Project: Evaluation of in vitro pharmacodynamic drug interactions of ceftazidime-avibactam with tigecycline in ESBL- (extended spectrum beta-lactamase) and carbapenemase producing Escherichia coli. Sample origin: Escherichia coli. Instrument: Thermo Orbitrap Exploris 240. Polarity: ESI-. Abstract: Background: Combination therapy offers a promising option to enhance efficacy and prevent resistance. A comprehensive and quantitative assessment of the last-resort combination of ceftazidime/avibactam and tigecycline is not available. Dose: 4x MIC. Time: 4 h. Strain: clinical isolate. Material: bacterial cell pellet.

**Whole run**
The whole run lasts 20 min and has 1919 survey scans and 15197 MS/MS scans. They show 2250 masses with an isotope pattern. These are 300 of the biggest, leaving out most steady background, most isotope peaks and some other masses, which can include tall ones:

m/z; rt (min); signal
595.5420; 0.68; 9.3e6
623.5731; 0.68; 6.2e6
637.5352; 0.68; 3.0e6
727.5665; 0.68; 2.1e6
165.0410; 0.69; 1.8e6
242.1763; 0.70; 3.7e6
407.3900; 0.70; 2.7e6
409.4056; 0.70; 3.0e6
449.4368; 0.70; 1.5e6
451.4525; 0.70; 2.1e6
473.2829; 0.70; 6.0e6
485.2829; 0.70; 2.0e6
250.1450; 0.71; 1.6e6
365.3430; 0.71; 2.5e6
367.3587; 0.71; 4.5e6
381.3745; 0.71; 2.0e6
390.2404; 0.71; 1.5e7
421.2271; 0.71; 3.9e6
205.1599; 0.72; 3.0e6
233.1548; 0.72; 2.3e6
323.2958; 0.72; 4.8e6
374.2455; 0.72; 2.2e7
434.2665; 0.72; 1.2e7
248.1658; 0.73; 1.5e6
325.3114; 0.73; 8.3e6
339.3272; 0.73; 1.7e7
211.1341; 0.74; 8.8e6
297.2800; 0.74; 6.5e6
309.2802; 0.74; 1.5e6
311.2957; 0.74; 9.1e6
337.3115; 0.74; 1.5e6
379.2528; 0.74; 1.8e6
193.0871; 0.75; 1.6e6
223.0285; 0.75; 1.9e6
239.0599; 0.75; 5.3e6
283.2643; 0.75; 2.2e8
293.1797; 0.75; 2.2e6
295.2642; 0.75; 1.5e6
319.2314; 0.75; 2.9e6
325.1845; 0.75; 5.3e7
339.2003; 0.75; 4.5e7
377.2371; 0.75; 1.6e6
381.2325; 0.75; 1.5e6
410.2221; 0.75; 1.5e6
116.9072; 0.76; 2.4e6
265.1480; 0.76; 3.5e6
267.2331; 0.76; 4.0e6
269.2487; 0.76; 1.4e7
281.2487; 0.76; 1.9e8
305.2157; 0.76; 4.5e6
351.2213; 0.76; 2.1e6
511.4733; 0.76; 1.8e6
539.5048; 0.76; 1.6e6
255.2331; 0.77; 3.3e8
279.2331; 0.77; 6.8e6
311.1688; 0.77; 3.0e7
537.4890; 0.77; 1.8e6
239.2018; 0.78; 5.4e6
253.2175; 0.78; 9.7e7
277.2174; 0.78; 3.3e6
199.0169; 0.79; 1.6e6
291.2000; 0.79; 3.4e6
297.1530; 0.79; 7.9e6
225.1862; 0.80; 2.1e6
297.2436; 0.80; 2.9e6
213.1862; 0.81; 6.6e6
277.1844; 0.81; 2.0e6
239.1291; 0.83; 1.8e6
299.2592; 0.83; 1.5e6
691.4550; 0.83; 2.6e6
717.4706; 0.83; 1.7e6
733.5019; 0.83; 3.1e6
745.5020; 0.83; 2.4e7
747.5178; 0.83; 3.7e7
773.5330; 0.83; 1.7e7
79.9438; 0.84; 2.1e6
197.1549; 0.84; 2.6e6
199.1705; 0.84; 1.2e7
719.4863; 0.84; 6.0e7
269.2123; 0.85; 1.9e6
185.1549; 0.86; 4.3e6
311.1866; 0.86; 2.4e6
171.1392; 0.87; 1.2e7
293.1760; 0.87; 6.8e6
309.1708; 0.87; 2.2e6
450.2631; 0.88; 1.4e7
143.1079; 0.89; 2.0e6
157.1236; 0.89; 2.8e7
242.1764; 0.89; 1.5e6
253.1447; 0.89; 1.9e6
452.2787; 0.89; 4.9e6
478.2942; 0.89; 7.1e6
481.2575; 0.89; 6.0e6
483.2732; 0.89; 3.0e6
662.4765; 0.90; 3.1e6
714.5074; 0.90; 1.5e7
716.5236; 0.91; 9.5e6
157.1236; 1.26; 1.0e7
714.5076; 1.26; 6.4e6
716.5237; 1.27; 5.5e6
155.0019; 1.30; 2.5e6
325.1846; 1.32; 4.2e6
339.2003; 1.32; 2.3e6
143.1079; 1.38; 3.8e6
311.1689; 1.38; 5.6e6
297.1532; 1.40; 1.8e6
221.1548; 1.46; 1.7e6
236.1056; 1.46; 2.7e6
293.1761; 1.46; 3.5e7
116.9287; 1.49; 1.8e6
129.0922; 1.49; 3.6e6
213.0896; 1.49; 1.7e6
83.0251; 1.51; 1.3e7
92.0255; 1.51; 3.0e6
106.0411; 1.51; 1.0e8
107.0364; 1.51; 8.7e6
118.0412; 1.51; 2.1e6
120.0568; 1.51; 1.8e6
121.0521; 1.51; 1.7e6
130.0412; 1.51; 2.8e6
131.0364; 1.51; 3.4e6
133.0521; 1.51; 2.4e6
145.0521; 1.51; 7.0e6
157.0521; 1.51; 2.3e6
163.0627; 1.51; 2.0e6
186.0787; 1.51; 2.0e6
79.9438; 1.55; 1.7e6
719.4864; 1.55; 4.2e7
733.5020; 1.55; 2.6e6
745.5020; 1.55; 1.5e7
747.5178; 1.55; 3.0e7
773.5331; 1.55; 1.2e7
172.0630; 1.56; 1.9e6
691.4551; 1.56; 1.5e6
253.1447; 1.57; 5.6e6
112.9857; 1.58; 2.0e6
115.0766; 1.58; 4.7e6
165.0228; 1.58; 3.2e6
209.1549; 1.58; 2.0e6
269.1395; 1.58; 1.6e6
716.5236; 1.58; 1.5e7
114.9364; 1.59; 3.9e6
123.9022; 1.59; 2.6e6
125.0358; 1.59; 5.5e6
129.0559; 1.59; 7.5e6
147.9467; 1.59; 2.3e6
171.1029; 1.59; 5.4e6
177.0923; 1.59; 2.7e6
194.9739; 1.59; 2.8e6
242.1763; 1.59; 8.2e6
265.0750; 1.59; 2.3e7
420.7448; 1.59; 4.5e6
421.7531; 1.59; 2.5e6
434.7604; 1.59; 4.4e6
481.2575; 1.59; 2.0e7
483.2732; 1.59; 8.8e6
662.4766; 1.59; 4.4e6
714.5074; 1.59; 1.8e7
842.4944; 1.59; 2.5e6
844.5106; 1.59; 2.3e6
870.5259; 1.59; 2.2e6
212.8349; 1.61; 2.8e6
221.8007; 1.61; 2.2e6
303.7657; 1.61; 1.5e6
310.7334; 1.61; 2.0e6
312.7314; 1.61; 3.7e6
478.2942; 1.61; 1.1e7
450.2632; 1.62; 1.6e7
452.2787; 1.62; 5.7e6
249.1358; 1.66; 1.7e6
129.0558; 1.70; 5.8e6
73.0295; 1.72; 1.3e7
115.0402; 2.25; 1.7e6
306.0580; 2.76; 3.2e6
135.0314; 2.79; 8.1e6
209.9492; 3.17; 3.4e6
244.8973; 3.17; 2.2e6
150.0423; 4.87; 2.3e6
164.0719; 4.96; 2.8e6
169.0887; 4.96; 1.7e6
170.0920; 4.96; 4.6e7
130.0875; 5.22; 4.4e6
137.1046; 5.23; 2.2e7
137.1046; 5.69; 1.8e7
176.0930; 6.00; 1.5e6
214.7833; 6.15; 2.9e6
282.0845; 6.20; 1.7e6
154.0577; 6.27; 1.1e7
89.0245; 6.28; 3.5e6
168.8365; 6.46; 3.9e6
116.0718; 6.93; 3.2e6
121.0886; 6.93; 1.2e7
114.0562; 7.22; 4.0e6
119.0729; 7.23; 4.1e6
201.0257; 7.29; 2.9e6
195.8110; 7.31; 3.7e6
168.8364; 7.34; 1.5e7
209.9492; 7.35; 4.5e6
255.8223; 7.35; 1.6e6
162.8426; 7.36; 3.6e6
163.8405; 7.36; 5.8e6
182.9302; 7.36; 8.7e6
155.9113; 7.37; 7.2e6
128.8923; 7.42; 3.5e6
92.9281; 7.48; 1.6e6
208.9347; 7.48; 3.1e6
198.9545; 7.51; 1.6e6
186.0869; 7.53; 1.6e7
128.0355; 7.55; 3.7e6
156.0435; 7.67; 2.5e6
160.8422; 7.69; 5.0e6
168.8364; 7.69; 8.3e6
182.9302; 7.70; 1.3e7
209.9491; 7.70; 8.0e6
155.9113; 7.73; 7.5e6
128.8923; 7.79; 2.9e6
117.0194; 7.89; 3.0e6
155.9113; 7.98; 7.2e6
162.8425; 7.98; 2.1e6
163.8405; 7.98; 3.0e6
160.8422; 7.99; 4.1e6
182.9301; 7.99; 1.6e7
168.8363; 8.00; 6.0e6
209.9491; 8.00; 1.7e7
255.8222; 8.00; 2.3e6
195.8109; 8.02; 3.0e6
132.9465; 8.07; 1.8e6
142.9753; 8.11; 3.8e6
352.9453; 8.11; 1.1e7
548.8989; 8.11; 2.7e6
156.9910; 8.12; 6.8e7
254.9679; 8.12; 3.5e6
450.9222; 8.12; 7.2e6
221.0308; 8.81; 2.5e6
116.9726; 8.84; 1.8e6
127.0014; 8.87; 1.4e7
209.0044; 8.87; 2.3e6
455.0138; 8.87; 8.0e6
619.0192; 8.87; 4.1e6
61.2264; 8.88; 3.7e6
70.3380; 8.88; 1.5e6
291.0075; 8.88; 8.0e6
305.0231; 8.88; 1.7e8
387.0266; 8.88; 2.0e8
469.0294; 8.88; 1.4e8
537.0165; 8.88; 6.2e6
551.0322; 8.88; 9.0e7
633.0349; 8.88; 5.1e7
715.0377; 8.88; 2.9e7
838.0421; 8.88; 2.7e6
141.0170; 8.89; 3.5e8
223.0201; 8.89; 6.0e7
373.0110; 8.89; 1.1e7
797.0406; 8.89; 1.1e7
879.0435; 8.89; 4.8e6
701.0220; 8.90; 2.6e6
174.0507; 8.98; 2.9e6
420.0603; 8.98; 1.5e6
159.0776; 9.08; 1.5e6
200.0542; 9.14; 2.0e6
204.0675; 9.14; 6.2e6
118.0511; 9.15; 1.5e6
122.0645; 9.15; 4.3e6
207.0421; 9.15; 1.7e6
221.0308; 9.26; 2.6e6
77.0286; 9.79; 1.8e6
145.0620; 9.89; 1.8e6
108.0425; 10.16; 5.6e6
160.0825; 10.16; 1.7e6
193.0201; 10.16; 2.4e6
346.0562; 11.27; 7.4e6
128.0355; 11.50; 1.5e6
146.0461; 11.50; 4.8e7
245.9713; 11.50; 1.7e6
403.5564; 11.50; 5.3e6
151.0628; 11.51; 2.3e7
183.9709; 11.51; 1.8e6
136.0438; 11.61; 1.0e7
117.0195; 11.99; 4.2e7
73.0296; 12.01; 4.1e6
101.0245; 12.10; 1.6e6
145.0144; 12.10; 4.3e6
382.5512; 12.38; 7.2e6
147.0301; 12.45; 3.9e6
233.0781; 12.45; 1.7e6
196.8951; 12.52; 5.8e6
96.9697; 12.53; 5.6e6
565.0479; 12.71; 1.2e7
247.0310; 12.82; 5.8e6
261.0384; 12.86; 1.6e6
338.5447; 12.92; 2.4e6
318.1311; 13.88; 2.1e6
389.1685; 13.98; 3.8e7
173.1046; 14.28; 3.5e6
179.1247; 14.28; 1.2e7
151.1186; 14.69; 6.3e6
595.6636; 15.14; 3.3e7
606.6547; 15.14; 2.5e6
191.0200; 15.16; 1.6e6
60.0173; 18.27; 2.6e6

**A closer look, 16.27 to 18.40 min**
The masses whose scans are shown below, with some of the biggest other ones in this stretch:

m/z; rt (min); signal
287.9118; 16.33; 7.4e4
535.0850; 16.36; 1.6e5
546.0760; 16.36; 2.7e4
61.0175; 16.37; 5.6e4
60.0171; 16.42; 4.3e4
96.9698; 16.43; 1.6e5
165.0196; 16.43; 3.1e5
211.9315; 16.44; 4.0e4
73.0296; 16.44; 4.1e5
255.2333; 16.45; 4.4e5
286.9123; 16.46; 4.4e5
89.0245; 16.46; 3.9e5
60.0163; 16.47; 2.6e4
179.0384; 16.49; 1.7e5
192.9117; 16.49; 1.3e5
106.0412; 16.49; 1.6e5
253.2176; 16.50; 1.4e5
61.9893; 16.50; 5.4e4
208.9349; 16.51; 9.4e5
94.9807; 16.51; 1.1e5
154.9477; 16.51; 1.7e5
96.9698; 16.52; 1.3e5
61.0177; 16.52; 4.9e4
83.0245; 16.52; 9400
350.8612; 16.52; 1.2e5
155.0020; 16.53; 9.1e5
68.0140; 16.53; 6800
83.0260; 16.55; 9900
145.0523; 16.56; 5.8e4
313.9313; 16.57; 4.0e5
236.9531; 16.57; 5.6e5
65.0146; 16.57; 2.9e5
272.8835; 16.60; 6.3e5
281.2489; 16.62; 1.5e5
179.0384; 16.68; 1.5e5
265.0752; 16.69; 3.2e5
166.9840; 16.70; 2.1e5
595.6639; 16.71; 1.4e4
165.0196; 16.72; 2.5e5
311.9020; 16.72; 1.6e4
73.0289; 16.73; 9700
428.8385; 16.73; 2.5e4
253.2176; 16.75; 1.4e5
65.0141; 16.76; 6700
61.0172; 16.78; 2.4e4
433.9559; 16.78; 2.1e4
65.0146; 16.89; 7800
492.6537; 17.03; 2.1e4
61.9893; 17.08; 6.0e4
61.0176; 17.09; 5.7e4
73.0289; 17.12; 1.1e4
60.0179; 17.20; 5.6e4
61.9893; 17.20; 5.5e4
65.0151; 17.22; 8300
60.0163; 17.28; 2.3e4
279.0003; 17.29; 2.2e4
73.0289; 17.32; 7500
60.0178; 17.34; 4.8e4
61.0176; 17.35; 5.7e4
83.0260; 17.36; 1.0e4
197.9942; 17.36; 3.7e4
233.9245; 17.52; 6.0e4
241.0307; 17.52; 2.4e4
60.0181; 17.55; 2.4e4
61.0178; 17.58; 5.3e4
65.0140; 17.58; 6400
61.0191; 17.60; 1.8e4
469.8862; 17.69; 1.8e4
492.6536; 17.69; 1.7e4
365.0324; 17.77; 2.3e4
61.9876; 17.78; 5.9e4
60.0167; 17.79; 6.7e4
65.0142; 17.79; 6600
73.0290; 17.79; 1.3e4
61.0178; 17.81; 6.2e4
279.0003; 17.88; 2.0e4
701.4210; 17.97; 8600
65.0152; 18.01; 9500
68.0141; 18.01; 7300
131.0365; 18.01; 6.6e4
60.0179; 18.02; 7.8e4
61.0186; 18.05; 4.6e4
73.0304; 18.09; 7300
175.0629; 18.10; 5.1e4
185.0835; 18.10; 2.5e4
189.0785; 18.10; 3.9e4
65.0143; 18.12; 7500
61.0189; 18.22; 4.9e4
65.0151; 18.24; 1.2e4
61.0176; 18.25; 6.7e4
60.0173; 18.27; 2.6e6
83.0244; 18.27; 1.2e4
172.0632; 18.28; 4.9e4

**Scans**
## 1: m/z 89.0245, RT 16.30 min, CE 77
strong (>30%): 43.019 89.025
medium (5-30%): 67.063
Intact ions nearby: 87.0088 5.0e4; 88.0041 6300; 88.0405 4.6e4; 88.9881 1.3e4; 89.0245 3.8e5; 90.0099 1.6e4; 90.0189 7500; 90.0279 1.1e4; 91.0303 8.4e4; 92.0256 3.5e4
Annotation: Ion formula C3H5O3-; adduct and structure open. A better scan would help confirm this. Estimated probability 0.98.
Peak assignments: m/z 43.019 C2H3O- (CH2O2 lost); m/z 89.025 C3H5O3- precursor

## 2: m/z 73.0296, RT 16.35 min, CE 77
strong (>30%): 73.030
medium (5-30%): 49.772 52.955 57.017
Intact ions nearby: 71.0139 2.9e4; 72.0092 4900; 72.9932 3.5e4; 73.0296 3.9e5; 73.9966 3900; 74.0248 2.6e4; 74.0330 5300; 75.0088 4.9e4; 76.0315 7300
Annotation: Ion formula C3H5O2-; adduct and structure open. A better scan would help confirm this.

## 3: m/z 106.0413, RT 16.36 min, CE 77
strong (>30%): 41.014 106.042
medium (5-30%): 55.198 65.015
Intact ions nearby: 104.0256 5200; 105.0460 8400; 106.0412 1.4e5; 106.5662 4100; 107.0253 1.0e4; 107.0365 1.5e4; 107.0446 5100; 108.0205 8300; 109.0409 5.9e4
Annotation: Likely formula C5H5N3 ([M-H]-, ion C5H4N3-). Estimated probability 0.90.
Peak assignments: m/z 65.015 C3HN2- (C2H3N lost); m/z 106.042 C5H4N3- precursor
Candidates for C5H5N3 [M-H]-, with the chance of each: 5-ethynyl-1H-imidazol-2-amine, C#Cc1cnc(N)[nH]1 10%; CC(CC#N)=NC#N (in silico) 4%; not listed 86%

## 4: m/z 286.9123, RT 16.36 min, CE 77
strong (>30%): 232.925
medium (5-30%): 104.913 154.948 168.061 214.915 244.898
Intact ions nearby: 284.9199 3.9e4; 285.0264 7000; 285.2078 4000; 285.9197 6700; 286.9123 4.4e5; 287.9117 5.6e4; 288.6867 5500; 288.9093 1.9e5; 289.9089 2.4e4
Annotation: Likely inorganic or metal-containing ion. A better scan would help confirm this. Estimated probability 0.78.

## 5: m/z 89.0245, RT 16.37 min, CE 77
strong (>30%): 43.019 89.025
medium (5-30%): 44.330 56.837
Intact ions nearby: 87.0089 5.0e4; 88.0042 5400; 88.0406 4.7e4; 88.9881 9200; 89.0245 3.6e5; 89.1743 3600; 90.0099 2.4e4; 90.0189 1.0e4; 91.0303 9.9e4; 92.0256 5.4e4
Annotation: Ion formula C3H5O3-; adduct and structure open. A better scan would help confirm this. Estimated probability 0.98.
Peak assignments: m/z 43.019 C2H3O- (CH2O2 lost); m/z 89.025 C3H5O3- precursor

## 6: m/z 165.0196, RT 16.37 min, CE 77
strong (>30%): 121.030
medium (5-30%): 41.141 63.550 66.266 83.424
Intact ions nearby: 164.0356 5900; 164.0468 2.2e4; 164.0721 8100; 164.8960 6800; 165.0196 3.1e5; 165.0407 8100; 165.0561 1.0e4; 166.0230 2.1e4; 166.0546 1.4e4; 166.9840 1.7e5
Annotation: Likely formula C8H6O4 ([M-H]-, ion C8H5O4-). A better scan would help confirm this. Estimated probability 0.85.
Peak assignments: m/z 121.030 C7H5O2- (CO2 lost)

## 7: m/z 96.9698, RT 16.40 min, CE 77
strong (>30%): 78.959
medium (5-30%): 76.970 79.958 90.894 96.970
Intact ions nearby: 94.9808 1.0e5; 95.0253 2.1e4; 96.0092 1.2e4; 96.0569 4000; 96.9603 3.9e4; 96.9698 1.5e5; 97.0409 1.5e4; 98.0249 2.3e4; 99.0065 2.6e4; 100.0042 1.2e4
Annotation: Ion formula probably CH2ClO3-. A better scan would help confirm this. Estimated probability 0.84.
Peak assignments: m/z 78.959 CClO2- (H2O lost); m/z 96.970 CH2ClO3- precursor
Candidates for CH3ClO3 [M-H]-, with the chance of each: chloromethanetriol, OC(O)(O)Cl 26%; not listed 74%

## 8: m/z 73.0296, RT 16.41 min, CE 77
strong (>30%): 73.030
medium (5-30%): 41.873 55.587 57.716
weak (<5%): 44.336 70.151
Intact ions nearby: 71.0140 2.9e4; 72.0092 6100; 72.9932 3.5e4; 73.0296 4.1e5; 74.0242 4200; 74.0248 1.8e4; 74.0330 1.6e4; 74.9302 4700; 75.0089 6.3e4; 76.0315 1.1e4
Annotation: Ion formula probably C3H5O2-. A better scan would help confirm this.

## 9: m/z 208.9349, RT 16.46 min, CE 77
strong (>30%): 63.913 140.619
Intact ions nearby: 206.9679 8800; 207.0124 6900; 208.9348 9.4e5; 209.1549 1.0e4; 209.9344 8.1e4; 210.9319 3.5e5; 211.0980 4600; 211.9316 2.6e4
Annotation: Ion formula probably C5H3Cl2N2OS-. A better scan would help confirm this. Much of the strong signal is not assigned to this ion.

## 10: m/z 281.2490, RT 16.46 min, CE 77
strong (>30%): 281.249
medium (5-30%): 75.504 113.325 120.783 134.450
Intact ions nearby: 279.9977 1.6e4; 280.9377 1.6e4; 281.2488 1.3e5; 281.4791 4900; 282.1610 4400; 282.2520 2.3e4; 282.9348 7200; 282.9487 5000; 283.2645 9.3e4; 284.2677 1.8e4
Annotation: Ion formula C18H33O2-; adduct and structure open. A better scan would help confirm this.

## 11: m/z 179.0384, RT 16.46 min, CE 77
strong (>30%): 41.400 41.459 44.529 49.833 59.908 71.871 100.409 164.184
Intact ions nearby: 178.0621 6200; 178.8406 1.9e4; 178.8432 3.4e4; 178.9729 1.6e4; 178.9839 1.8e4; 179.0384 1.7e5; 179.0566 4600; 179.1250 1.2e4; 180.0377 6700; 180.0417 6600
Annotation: Ion formula probably C6H11O4S-. A better scan would help confirm this. Much of the strong signal is not assigned to this ion.

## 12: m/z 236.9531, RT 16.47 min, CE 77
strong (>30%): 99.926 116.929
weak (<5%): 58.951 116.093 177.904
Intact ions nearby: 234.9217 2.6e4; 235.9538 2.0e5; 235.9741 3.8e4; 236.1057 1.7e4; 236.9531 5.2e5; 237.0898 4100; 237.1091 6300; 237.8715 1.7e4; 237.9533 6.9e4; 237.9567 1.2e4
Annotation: Likely iron adduct ion: FeC5H9O5S-. Estimated probability 0.60.

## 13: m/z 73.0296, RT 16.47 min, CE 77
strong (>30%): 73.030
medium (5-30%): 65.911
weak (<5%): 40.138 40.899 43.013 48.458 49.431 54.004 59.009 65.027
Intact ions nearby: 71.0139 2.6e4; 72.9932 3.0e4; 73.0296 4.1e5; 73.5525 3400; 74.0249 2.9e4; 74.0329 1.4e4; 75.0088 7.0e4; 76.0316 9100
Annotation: Ion formula probably C3H5O2-.

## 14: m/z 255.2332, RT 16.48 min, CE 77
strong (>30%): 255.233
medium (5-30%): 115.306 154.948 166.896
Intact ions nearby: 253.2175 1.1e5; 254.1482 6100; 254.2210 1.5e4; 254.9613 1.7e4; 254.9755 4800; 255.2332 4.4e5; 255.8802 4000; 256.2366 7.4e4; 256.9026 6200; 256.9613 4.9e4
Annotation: Ion formula C16H31O2-; adduct and structure open. A better scan would help confirm this.

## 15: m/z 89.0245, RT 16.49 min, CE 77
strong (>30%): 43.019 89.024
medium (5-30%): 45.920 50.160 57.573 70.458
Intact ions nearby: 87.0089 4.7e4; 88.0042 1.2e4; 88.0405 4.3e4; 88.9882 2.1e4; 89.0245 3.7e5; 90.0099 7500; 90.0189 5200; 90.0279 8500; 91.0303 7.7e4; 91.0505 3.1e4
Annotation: Ion formula C3H5O3-; adduct and structure open. A better scan would help confirm this. Estimated probability 0.98.
Peak assignments: m/z 43.019 C2H3O- (CH2O2 lost); m/z 89.024 C3H5O3- precursor

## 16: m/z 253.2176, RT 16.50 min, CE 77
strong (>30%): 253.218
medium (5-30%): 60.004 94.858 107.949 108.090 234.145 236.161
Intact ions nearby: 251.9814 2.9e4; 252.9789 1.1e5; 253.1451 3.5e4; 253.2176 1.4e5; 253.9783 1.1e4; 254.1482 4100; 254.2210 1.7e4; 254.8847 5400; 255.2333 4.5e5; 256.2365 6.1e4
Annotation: Ion formula probably C16H29O2-. Much of the strong signal is not assigned to this ion. The spectrum may be mixed.

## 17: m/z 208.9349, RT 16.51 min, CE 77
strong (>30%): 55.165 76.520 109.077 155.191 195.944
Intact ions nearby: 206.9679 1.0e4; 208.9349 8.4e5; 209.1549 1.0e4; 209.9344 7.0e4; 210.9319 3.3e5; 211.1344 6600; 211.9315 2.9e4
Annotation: Ion formula probably C5H3Cl2N2OS-. A better scan would help confirm this. Much of the strong signal is not assigned to this ion.

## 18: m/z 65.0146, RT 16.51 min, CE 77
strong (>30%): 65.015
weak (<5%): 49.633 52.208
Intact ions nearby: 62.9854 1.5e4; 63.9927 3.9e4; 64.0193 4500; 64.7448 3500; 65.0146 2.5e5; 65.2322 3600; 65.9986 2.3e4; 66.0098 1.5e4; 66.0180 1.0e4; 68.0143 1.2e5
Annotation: Ion formula C3HN2-; adduct and structure open. A better scan would help confirm this.

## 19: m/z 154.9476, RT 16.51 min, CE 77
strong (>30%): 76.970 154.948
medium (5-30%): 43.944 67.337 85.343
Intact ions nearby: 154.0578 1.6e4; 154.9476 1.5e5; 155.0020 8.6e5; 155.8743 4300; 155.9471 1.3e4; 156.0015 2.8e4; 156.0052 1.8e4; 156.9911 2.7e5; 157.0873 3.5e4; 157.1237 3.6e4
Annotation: Ion formula C2H3O4S2-; adduct and structure open. A better scan would help confirm this. Estimated probability 0.91. The spectrum may be mixed.
Peak assignments: m/z 76.970 CHO2S- (CH2O2S lost); m/z 154.948 C2H3O4S2- precursor

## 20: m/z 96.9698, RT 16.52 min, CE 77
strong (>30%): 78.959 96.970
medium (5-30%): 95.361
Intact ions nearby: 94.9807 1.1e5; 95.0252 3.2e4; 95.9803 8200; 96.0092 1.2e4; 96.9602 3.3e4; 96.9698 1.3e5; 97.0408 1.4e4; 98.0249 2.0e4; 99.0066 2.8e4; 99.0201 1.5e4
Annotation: Ion formula CH2ClO3-; adduct and structure open. A better scan would help confirm this. Estimated probability 0.92.
Peak assignments: m/z 78.959 CClO2- (H2O lost); m/z 96.970 CH2ClO3- precursor
Candidates for CH3ClO3 [M-H]-, with the chance of each: chloromethanetriol, OC(O)(O)Cl 22%; not listed 78%

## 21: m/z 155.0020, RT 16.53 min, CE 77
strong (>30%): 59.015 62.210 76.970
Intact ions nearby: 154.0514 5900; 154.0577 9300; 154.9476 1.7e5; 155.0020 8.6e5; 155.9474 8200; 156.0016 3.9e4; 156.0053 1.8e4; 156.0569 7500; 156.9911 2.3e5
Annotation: Ion formula probably C3H7O5S-. Estimated probability 0.72.
Peak assignments: m/z 59.015 C2H3O2- (CH4O3S lost); m/z 76.970 CHO2S- (C2H6O3 lost)
Candidates, with the chance of each: LLQ, O=S(=O)(O)CC(O)CO as [M-H]- 6%; methyl hydroxymethanesulfinate, COS(=O)CO as [M+HCOO]- 4%; 1,2,3-trihydroxypropane-1-sulfinic acid, O=S(O)C(O)C(O)CO as [M-H]- 4%; not listed 86%

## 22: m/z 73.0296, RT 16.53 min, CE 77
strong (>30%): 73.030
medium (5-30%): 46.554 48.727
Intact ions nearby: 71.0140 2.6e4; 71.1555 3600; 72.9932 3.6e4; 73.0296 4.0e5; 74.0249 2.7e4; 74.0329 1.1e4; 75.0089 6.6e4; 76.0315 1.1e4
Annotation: Ion formula C3H5O2-; adduct and structure open. A better scan would help confirm this.

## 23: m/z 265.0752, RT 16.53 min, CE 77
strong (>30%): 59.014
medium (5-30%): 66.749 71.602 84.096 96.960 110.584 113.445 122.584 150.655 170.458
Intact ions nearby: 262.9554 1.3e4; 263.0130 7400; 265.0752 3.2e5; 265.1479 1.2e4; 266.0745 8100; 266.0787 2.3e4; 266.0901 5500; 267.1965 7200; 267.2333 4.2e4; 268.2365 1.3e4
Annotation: Ion formula probably C10H17O6S-. Much of the strong signal is not assigned to this ion.

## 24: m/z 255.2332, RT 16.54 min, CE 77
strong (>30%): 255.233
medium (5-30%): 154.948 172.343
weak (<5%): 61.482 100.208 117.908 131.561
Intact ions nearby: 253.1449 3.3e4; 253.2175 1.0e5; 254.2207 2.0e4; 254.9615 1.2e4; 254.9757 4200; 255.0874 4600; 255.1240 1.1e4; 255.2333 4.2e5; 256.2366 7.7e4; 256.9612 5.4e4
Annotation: Ion formula C16H31O2-; adduct and structure open. A better scan would help confirm this.

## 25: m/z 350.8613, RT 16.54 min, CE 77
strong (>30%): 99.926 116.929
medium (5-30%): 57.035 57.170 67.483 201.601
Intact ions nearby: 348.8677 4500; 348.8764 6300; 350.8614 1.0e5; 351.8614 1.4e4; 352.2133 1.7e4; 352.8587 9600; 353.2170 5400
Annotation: Likely inorganic or metal-containing ion. A better scan would help confirm this. Estimated probability 0.77.

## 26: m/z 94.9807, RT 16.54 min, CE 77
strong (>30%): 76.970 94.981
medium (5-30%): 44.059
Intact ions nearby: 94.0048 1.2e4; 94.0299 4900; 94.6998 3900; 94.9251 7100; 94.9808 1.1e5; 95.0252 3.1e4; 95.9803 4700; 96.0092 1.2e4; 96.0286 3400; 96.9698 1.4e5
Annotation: Ion formula CH3O3S-; adduct and structure open. A better scan would help confirm this. Estimated probability 0.98.
Peak assignments: m/z 76.970 CHO2S- (H2O lost); m/z 94.981 CH3O3S- precursor
Candidates for CH4O3S [M-H]-, with the chance of each: Methanesulfonic acid, CS(=O)(=O)O 22%; C=S(=O)(O)O 5%; hydroxymethanesulfinic acid, O=S(O)CO 3%; not listed 70%

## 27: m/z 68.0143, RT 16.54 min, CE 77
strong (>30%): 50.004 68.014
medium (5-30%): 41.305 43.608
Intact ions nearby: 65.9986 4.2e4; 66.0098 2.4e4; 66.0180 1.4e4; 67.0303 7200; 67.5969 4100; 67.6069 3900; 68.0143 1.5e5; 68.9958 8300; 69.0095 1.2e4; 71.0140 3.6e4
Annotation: Likely formula C3H3NO ([M-H]-, ion C3H2NO-). A better scan would help confirm this. Estimated probability 0.86.
Peak assignments: m/z 50.004 C3N- (H2O lost); m/z 68.014 C3H2NO- precursor

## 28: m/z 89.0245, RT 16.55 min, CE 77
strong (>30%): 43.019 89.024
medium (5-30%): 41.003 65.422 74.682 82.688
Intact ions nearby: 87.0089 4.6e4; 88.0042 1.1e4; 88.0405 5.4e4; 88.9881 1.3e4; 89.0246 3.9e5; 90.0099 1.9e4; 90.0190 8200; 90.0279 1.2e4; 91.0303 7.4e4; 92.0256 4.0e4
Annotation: Ion formula C3H5O3-; adduct and structure open. Estimated probability 1.00.
Peak assignments: m/z 41.003 C2HO- (CH4O2 lost); m/z 43.019 C2H3O- (CH2O2 lost); m/z 89.024 C3H5O3- precursor

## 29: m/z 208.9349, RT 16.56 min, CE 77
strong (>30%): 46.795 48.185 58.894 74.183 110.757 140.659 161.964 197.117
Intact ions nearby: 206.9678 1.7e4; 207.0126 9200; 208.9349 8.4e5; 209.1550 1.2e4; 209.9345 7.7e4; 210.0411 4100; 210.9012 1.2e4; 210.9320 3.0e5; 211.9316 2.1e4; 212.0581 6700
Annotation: Ion formula probably C5H3Cl2N2OS-. A better scan would help confirm this. Much of the strong signal is not assigned to this ion.

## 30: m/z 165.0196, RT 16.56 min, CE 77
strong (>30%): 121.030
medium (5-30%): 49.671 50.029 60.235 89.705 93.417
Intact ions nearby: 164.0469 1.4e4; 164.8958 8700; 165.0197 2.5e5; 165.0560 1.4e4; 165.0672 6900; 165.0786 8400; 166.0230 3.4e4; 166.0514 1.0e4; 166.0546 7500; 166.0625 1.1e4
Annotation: Likely formula C8H6O4 ([M-H]-, ion C8H5O4-). Much of the strong signal is not assigned to this ion.

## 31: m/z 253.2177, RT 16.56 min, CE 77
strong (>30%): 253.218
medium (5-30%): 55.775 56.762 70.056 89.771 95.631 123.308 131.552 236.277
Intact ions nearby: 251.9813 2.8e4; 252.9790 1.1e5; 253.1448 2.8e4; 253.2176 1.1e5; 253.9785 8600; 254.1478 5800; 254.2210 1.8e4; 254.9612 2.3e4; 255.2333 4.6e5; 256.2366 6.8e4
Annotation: Ion formula probably C16H29O2-. A better scan would help confirm this. Much of the strong signal is not assigned to this ion. The spectrum may be mixed.

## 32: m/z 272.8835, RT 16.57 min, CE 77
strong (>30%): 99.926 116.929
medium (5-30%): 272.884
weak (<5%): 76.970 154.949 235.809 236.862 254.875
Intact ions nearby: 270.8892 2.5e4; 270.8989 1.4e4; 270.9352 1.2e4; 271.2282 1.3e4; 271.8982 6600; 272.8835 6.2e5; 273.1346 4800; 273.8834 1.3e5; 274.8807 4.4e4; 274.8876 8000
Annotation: Likely inorganic or metal-containing ion. A better scan would help confirm this. Estimated probability 0.78.

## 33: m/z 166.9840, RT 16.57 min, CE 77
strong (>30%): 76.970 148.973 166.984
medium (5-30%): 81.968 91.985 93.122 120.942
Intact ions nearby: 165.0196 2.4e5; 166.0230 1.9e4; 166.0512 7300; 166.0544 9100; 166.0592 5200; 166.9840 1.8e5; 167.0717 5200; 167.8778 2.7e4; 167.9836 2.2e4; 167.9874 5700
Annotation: Likely inorganic or metal-containing ion. Estimated probability 0.80.

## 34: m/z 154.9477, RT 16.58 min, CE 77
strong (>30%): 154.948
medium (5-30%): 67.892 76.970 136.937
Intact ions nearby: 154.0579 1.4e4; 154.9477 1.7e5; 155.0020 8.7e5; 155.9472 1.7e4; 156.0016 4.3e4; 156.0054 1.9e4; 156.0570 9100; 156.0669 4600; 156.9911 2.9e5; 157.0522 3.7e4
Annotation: Ion formula probably C2H3O4S2-. Estimated probability 0.68. The spectrum may be mixed.
Peak assignments: m/z 76.970 CHO2S- (CH2O2S lost); m/z 136.937 C2HO3S2- (H2O lost); m/z 154.948 C2H3O4S2- precursor

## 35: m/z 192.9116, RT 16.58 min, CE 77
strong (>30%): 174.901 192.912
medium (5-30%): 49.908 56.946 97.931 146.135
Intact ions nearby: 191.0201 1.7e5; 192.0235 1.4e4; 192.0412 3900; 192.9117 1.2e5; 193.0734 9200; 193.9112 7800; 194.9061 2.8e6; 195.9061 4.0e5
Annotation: Likely inorganic or metal-containing ion. Estimated probability 0.65.

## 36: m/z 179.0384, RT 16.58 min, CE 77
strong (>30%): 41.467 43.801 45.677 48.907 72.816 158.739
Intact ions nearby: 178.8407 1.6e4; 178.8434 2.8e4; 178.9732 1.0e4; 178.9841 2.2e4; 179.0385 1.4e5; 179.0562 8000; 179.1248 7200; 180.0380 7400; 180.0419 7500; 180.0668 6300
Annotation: Ion formula probably C6H11O4S-. A better scan would help confirm this. Much of the strong signal is not assigned to this ion.

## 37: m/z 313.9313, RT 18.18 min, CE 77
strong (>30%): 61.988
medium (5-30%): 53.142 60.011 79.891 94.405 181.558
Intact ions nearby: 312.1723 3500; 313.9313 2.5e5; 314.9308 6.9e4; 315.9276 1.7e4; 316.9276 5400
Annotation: Likely inorganic or metal-containing ion. A better scan would help confirm this. Estimated probability 0.78.

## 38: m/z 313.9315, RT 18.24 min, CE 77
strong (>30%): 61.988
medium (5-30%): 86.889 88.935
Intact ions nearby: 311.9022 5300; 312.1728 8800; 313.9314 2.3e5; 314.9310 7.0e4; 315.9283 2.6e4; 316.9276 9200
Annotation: Likely inorganic or metal-containing ion. A better scan would help confirm this. Estimated probability 0.78.

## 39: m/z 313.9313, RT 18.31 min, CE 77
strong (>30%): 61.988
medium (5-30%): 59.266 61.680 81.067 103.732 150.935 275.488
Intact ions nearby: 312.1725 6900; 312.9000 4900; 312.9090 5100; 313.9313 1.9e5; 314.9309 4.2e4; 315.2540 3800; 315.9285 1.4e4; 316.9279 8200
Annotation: Likely inorganic or metal-containing ion. A better scan would help confirm this. Estimated probability 0.78.

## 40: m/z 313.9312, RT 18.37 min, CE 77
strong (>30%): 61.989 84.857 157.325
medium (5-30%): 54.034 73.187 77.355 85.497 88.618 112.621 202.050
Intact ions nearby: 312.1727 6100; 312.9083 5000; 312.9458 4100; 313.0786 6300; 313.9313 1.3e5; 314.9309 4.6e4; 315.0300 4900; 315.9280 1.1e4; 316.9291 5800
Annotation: Likely inorganic or metal-containing ion. A better scan would help confirm this. Estimated probability 0.78.

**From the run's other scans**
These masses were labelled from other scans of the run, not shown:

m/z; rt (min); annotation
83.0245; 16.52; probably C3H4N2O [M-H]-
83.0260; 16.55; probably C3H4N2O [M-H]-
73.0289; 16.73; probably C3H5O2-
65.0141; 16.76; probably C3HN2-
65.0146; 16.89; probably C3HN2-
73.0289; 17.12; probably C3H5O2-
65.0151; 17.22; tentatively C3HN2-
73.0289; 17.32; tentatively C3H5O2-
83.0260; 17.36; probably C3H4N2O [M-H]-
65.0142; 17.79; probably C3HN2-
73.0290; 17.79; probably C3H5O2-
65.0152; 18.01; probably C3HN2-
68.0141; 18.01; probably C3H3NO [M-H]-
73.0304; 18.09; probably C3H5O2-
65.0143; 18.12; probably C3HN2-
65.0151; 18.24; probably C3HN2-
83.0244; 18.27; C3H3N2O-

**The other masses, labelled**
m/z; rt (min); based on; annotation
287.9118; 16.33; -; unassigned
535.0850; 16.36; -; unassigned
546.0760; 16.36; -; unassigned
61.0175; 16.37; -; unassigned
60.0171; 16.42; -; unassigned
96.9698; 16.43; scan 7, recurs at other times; tentatively CH2ClO3- (perhaps background, or a peak's tail)
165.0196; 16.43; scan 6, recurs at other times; probably C8H6O4 [M-H]- (perhaps background, or a peak's tail)
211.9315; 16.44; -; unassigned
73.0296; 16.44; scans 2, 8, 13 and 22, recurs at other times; probably C3H5O2- (perhaps background, or a peak's tail)
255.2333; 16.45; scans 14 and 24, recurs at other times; probably C16H31O2- (perhaps background, or a peak's tail)
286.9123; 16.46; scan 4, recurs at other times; probably an inorganic or metal-containing ion (perhaps background, or a peak's tail)
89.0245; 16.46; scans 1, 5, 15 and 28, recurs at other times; probably C3H5O3- (perhaps background, or a peak's tail)
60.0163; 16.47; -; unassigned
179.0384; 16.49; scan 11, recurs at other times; tentatively C6H11O4S- (the spectrum may be mixed) (perhaps background, or a peak's tail)
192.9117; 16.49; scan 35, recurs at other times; probably an inorganic or metal-containing ion (perhaps background, or a peak's tail)
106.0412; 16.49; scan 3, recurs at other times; probably C5H5N3 [M-H]- (perhaps background, or a peak's tail)
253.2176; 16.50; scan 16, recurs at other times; tentatively C16H29O2- (the spectrum may be mixed) (perhaps background, or a peak's tail)
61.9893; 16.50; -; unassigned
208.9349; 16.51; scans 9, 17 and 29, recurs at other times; tentatively C5H3Cl2N2OS- (the spectrum may be mixed) (perhaps background, or a peak's tail)
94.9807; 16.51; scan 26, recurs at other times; probably CH3O3S- (perhaps background, or a peak's tail)
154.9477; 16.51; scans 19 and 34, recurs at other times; probably C2H3O4S2- (the spectrum may be mixed) (perhaps background, or a peak's tail)
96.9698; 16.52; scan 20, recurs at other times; probably CH2ClO3- (perhaps background, or a peak's tail)
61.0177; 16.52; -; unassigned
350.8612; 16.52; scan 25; probably an inorganic or metal-containing ion
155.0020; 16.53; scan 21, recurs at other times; tentatively C3H7O5S- (perhaps background, or a peak's tail)
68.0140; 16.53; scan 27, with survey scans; probably an isotope peak of 66.0180, and not the ion that its scan alone suggests
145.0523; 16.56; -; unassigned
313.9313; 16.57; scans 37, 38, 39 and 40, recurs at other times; probably an inorganic or metal-containing ion (perhaps background, or a peak's tail)
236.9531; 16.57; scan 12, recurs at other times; probably an iron adduct ion (perhaps background, or a peak's tail)
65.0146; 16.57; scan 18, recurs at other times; probably C3HN2- (perhaps background, or a peak's tail)
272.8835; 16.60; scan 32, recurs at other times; probably an inorganic or metal-containing ion (perhaps background, or a peak's tail)
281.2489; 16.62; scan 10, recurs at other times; probably C18H33O2- (perhaps background, or a peak's tail)
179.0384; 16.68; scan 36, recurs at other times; tentatively C6H11O4S- (the spectrum may be mixed) (perhaps background, or a peak's tail)
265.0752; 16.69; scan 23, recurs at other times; tentatively C10H17O6S- (the spectrum may be mixed) (perhaps background, or a peak's tail)
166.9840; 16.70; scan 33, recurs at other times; probably an inorganic or metal-containing ion (perhaps background, or a peak's tail)
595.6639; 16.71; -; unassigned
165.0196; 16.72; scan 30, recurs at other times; probably C8H6O4 [M-H]- (the spectrum may be mixed) (perhaps background, or a peak's tail)
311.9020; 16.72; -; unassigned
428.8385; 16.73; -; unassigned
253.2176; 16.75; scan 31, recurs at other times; tentatively C16H29O2- (the spectrum may be mixed) (perhaps background, or a peak's tail)
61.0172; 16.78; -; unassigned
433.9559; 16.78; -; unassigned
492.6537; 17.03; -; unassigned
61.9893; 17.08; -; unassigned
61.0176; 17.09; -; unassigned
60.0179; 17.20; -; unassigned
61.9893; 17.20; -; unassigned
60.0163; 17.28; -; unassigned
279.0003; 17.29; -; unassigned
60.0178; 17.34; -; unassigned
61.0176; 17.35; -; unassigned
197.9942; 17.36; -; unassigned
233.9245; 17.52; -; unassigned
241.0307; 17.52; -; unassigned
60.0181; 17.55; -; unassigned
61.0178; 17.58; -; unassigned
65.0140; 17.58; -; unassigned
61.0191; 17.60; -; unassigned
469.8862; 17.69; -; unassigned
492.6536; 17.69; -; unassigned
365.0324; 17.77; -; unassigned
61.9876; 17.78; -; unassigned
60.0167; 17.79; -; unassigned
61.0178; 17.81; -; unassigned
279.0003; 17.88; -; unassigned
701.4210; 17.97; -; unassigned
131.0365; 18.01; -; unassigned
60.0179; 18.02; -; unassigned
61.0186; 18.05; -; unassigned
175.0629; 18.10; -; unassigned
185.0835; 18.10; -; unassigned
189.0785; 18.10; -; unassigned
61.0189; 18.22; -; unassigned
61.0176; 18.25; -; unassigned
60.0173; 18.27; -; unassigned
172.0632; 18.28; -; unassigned